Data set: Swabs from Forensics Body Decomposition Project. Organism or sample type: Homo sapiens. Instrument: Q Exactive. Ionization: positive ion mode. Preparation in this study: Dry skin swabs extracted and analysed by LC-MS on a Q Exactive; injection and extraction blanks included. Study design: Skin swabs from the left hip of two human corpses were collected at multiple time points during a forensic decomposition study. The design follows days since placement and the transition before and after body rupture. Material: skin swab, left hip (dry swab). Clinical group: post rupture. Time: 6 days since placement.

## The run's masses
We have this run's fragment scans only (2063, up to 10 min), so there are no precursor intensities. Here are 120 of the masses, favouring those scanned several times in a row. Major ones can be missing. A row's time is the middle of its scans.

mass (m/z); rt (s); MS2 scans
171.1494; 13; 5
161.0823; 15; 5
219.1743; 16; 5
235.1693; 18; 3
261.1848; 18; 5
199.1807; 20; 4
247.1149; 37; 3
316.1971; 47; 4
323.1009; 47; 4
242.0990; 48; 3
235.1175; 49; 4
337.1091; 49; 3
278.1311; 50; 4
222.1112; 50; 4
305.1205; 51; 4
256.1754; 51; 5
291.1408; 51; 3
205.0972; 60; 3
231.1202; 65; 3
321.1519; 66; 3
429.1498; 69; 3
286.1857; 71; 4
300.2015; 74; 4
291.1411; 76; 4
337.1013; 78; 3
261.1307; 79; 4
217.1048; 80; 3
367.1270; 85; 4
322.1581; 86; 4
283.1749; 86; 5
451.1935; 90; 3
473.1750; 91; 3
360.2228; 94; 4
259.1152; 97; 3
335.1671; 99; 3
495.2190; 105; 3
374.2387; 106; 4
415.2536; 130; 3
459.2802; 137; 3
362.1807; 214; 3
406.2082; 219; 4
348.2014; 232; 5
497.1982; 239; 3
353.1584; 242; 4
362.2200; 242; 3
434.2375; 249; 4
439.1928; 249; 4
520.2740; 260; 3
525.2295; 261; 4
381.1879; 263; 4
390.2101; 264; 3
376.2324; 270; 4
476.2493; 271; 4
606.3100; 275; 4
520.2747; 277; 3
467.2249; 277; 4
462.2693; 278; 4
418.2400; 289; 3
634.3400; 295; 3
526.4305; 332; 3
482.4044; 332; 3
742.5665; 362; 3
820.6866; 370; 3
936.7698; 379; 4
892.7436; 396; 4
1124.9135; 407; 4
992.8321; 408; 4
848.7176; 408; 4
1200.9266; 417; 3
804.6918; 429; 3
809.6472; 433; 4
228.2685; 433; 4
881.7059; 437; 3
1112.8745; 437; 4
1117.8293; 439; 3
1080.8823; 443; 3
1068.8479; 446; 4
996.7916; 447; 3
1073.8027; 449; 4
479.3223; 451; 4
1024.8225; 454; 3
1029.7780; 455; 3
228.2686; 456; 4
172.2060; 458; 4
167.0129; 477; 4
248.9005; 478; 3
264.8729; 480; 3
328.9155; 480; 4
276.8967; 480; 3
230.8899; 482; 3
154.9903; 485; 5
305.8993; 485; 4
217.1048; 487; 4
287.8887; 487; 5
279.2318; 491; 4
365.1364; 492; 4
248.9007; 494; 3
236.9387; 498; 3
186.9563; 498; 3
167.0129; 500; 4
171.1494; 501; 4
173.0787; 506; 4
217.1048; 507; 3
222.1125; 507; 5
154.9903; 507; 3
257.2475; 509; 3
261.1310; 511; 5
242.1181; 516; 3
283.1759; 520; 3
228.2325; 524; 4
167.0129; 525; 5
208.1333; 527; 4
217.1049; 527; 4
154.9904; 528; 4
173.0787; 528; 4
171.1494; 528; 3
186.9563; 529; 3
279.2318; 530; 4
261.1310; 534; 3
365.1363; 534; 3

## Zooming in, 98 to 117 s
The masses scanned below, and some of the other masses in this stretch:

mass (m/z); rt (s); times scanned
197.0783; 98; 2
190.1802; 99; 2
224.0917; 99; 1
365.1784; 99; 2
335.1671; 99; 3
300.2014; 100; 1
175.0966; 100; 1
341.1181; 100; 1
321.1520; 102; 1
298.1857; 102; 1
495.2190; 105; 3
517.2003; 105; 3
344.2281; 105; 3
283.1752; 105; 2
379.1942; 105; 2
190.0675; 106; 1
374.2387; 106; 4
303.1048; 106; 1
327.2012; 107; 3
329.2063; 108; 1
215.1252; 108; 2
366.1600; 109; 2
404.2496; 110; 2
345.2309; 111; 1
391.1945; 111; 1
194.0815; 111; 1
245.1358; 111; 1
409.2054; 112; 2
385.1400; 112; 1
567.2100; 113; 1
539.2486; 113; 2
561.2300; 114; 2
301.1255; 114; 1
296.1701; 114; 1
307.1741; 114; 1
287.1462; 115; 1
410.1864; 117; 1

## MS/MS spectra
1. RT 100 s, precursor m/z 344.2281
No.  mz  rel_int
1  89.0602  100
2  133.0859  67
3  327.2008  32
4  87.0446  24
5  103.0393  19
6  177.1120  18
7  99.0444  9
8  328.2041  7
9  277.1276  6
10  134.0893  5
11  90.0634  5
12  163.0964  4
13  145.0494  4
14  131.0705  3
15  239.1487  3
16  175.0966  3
Likely heptaethylene glycol, OCCOCCOCCOCCOCCOCCOCCO (C14H30O8, [M+NH4]+). Likely class: Organooxygen compounds.
Fragment ions: 87.0446 C4H7O2+; 89.0602 C4H9O2+ (piece *CCOCCO); 99.0444 C5H7O2+; 103.0393 C4H7O3+; 327.2008 C14H31O8+ loss of NH3
Possible structures for C14H30O8 [M+NH4]+ (probability): 0.80 heptaethylene glycol, OCCOCCOCCOCCOCCOCCOCCO; 0.20 not listed

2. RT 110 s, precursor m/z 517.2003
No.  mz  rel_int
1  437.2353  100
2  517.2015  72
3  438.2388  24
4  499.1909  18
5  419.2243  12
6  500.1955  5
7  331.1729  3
Likely formula C18H39O13P ([M+Na]+, ion C18H39NaO13P+). Likely class: Organic phosphoric acids and derivatives.
Fragment ions: 419.2243 C18H36NaO9+ loss of H3PO4; 437.2353 C18H38NaO10+ loss of HPO3; 499.1909 C18H37NaO12P+ loss of H2O; 517.2015 precursor
Possible structures for C18H39O13P [M+Na]+ (probability): 0.16 O=P(O)(O)OCCOCCOCCOCCOCCOCCOCCOCCOCCO (in silico); 0.84 not listed

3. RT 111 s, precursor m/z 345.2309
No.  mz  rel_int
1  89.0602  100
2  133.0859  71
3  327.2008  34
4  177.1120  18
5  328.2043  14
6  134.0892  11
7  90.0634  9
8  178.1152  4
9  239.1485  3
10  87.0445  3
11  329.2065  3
Likely heptaethylene glycol, OCCOCCOCCOCCOCCOCCOCCO (C14H30O8, [M+NH4]+). Likely class: Organooxygen compounds. What was isolated is the M+1 isotope of that ion.

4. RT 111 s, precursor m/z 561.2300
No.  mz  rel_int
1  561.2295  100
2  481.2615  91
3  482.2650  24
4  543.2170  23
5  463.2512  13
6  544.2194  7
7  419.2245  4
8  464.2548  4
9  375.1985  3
Likely formula C20H43O14P ([M+Na]+, ion C20H43NaO14P+).
Fragment ions: 419.2245 C18H36NaO9+ loss of C2H7O5P; 463.2512 C20H40NaO10+ loss of H3PO4; 481.2615 C20H42NaO11+ loss of HPO3; 543.2170 C20H41NaO13P+ loss of H2O; 561.2295 precursor
Possible structures for C20H43O14P [M+Na]+ (probability): 0.16 O=P(O)(O)OCCOCCOCCOCCOCCOCCOCCOCCOCCOCCO (in silico); 0.84 not listed

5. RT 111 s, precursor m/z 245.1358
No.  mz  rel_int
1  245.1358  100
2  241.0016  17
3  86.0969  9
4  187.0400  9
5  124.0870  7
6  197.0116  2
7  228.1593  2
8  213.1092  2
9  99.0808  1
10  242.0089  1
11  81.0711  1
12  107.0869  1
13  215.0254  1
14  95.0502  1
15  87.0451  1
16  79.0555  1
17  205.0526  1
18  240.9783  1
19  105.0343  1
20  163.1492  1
Low-mass fragments fit 107.0869 C8H11+, 86.0969 C5H12N+, 81.0711 C6H9+, 79.0555 C6H7+. Possible markers: 86.0969 (leucine or isoleucine immonium).

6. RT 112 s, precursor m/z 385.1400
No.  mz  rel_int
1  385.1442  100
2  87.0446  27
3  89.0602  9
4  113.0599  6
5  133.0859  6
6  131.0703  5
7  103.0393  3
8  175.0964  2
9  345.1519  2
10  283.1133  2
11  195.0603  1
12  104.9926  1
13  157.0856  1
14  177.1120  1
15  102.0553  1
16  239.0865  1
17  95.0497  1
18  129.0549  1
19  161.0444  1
Low-mass fragments fit 89.0602 C4H9O2+, 87.0446 C4H7O2+. Possible markers: 89.0602 (polyethylene glycol unit). Tentative formulas, best first: C20H21N2O6+ 0.44.

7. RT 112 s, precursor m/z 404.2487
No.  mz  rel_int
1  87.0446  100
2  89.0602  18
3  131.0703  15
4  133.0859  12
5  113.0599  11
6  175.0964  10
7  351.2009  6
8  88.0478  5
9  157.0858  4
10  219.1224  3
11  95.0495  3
Low-mass fragments fit 89.0602 C4H9O2+, 87.0446 C4H7O2+. Possible markers: 89.0602 (polyethylene glycol unit). Tentative formulas, best first: C20H38NO5S+ 0.14.

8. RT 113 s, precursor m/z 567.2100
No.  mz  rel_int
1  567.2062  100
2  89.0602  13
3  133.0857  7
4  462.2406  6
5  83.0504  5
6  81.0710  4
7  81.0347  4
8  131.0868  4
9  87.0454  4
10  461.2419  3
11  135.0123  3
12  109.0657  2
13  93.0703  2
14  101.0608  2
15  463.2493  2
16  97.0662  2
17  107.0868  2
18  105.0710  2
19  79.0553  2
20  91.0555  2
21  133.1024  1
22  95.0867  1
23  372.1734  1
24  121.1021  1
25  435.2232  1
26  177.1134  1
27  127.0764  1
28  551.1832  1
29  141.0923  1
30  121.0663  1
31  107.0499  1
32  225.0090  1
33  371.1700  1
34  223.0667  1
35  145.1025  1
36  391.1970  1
Low-mass fragments fit 121.1021 C9H13+, 107.0868 C8H11+, 95.0867 C7H11+, 89.0602 C4H9O2+, 87.0454 C4H7O2+, 81.0710 C6H9+, 79.0553 C6H7+. Possible markers: 89.0602 (polyethylene glycol unit).

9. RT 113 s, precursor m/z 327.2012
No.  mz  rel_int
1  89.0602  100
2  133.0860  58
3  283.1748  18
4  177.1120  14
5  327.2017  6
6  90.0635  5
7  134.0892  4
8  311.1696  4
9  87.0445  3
The ion is C14H31O8+. Likely class: Organooxygen compounds.
Fragment ions: 89.0602 C4H9O2+; 283.1748 C12H27O7+ loss of C2H4O; 327.2017 precursor

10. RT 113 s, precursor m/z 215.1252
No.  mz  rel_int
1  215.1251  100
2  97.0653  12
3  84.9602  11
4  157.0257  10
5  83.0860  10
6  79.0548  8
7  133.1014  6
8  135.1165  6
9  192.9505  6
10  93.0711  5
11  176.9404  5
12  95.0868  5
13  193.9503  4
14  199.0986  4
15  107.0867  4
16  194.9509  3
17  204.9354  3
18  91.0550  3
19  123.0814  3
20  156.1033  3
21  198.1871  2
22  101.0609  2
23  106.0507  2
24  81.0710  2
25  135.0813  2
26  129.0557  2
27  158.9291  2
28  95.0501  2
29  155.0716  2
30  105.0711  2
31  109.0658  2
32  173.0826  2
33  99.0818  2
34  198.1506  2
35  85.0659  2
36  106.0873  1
Low-mass fragments fit 106.0873 C4H12NO2+.

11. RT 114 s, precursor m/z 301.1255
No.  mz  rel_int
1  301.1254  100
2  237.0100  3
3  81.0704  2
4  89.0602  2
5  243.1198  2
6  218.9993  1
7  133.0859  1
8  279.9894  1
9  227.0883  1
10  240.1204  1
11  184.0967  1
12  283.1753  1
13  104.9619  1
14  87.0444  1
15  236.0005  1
Tentative composition C12H22NaO7+. Another ion of the same compound would help confirm this.
Fragment ions: 81.0704 C6H9+; 87.0444 C4H7O2+; 89.0602 C4H9O2+; 227.0883 C9H16NaO5+ loss of C3H6O2; 243.1198 C10H20NaO5+ loss of C2H2O2; 301.1254 precursor

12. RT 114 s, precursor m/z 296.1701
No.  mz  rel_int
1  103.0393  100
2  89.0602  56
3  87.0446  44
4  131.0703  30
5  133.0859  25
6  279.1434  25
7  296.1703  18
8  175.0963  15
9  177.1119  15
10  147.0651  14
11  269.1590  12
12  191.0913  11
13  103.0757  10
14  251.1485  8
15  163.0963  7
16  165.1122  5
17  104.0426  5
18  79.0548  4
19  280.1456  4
[M+NH4]+ of C12H22O7; best candidate, uncertain: 1,4,7,10,13,16-hexaoxacyclooctadecan-2-one, O=C1COCCOCCOCCOCCOCCO1.
Fragment ions: 79.0548 C6H7+; 87.0446 C4H7O2+; 89.0602 C4H9O2+; 103.0393 C4H7O3+ loss of C8H19NO4; 103.0757 C5H11O2+ loss of C7H15NO5; 131.0703 C6H11O3+ loss of C6H15NO4; 147.0651 C6H11O4+ loss of C6H15NO3; 163.0963 C7H15O4+ loss of C5H11NO3; 165.1122 C7H17O4+ loss of C5H9NO3; 175.0963 C8H15O4+ loss of C4H11NO3; 191.0913 C8H15O5+ loss of C4H11NO2; 251.1485 C11H23O6+ loss of CH3NO; 269.1590 C11H25O7+ loss of HCN; 279.1434 C12H23O7+ loss of NH3; 296.1703 precursor
Possible structures for C12H22O7 [M+NH4]+ (probability): 0.66 1,4,7,10,13,16-hexaoxacyclooctadecan-2-one, O=C1COCCOCCOCCOCCOCCO1; 0.34 not listed

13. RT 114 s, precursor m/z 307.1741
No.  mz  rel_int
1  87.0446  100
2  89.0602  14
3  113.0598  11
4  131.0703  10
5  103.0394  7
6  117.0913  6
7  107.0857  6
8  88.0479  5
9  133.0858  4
Tentative formulas, best first: C14H27O7+ 0.68. Top candidate: [M+H]+ of C14H26O7. Under C14H27O7+: assigned ions: 131.0703 C6H11O3+, 117.0913 C6H13O2+, 113.0598 C6H9O2+, 107.0857 C8H11+, 103.0394 C4H7O3+, 89.0602 C4H9O2+, 87.0446 C4H7O2+.

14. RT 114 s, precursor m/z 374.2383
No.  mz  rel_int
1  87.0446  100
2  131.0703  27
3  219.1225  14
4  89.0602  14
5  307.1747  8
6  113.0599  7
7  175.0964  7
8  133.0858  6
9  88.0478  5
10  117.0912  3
Tentative composition C15H36NO9+.
Fragment ions: 87.0446 C4H7O2+; 89.0602 C4H9O2+; 113.0599 C6H9O2+; 131.0703 C6H11O3+; 175.0964 C8H15O4+; 307.1747 C14H27O7+
Possible structures for C15H32O9 [M+NH4]+ (probability): 0.41 COC(O)COCCOCCOCCOCCOCCOCCO; 0.59 not listed

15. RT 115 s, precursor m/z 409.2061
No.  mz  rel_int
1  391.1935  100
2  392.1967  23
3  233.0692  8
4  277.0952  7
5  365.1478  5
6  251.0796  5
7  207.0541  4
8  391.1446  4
Losses from the precursor: H2O to 391.1935. Tentative formulas, best first: C23H29N4OS+ 0.28.

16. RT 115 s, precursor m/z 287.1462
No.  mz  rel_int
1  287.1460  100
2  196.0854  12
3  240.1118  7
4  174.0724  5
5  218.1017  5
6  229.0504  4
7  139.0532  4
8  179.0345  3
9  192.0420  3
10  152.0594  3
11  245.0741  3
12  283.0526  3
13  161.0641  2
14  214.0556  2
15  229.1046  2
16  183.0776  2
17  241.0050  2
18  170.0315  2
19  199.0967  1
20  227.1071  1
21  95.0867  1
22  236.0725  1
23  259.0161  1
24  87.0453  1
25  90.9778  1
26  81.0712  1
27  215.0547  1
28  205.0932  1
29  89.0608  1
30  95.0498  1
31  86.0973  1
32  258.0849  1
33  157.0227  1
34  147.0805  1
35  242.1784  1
Losses from the precursor: C3H9NO2 to 196.0854. Low-mass fragments fit 95.0867 C7H11+, 89.0608 C4H9O2+, 87.0453 C4H7O2+, 86.0973 C5H12N+, 81.0712 C6H9+.

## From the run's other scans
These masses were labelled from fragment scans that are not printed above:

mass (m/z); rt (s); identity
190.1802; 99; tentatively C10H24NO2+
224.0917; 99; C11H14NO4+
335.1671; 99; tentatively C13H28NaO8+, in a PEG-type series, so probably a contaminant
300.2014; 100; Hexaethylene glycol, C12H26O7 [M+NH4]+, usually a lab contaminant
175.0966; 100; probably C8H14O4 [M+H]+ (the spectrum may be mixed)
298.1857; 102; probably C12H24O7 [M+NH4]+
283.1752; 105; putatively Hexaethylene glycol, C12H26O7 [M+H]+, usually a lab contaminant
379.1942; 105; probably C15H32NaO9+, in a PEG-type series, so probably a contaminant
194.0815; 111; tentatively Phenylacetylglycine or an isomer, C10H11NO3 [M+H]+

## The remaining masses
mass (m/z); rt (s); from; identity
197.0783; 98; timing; probably [M+Na]+ of the molecule that gives 175.0966 (C8H14O4)
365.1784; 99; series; probably a PEG-type polymer or detergent, in a series 44.026 Da apart in neutral mass
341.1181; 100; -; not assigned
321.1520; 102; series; probably a PEG-type polymer or detergent, in a series 44.026 Da apart in neutral mass
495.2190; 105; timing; probably [M+H]+ of the molecule that gives 517.2003 (C18H39O13P), in a PEG-type series, so probably a contaminant
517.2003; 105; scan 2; probably C18H39O13P [M+Na]+, in a PEG-type series, so probably a contaminant
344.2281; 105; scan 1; likely heptaethylene glycol, C14H30O8 [M+NH4]+, usually a lab contaminant
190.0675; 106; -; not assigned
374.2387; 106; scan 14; tentatively C15H36NO9+, in a PEG-type series, so probably a contaminant
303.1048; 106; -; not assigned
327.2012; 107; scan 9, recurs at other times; C14H31O8+ (perhaps background, or a peak's tail)
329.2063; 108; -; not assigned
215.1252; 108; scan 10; not assigned
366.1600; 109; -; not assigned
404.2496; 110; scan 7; not assigned
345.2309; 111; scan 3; perhaps an isotope peak of C14H34NO8+
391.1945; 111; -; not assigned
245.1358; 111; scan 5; not assigned
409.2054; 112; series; probably a PEG-type polymer or detergent, in a series 44.026 Da apart in neutral mass
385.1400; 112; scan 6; not assigned
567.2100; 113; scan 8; not assigned
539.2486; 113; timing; probably [M+H]+ of the molecule that gives 561.2300 (C20H43O14P), in a PEG-type series, so probably a contaminant
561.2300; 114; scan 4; probably C20H43O14P [M+Na]+, in a PEG-type series, so probably a contaminant
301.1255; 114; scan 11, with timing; probably [M+Na]+ of the molecule that gives 296.1701 (tentatively 1,4,7,10,13,16-hexaoxacyclooctadecan-2-one), usually a lab contaminant
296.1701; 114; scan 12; tentatively 1,4,7,10,13,16-hexaoxacyclooctadecan-2-one, C12H22O7 [M+NH4]+, usually a lab contaminant
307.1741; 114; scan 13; not assigned
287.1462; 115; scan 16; not assigned
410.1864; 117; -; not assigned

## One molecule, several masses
- At 100 s, 2 masses probably come from one molecule, C8H14O4: 175.0966 [M+H]+ and 197.0783 [M+Na]+.
- At 105 s, 2 masses probably come from one molecule, C18H39O13P, in a PEG-type series, so probably a contaminant: 517.2003 [M+Na]+ and 495.2190 [M+H]+.
- At 114 s, 2 masses probably come from one molecule, C20H43O14P, in a PEG-type series, so probably a contaminant: 561.2300 [M+Na]+ and 539.2486 [M+H]+.
- At 114 s, 2 masses probably come from one molecule, tentatively 1,4,7,10,13,16-hexaoxacyclooctadecan-2-one (C12H22O7), usually a lab contaminant: 296.1701 [M+NH4]+ and 301.1255 [M+Na]+.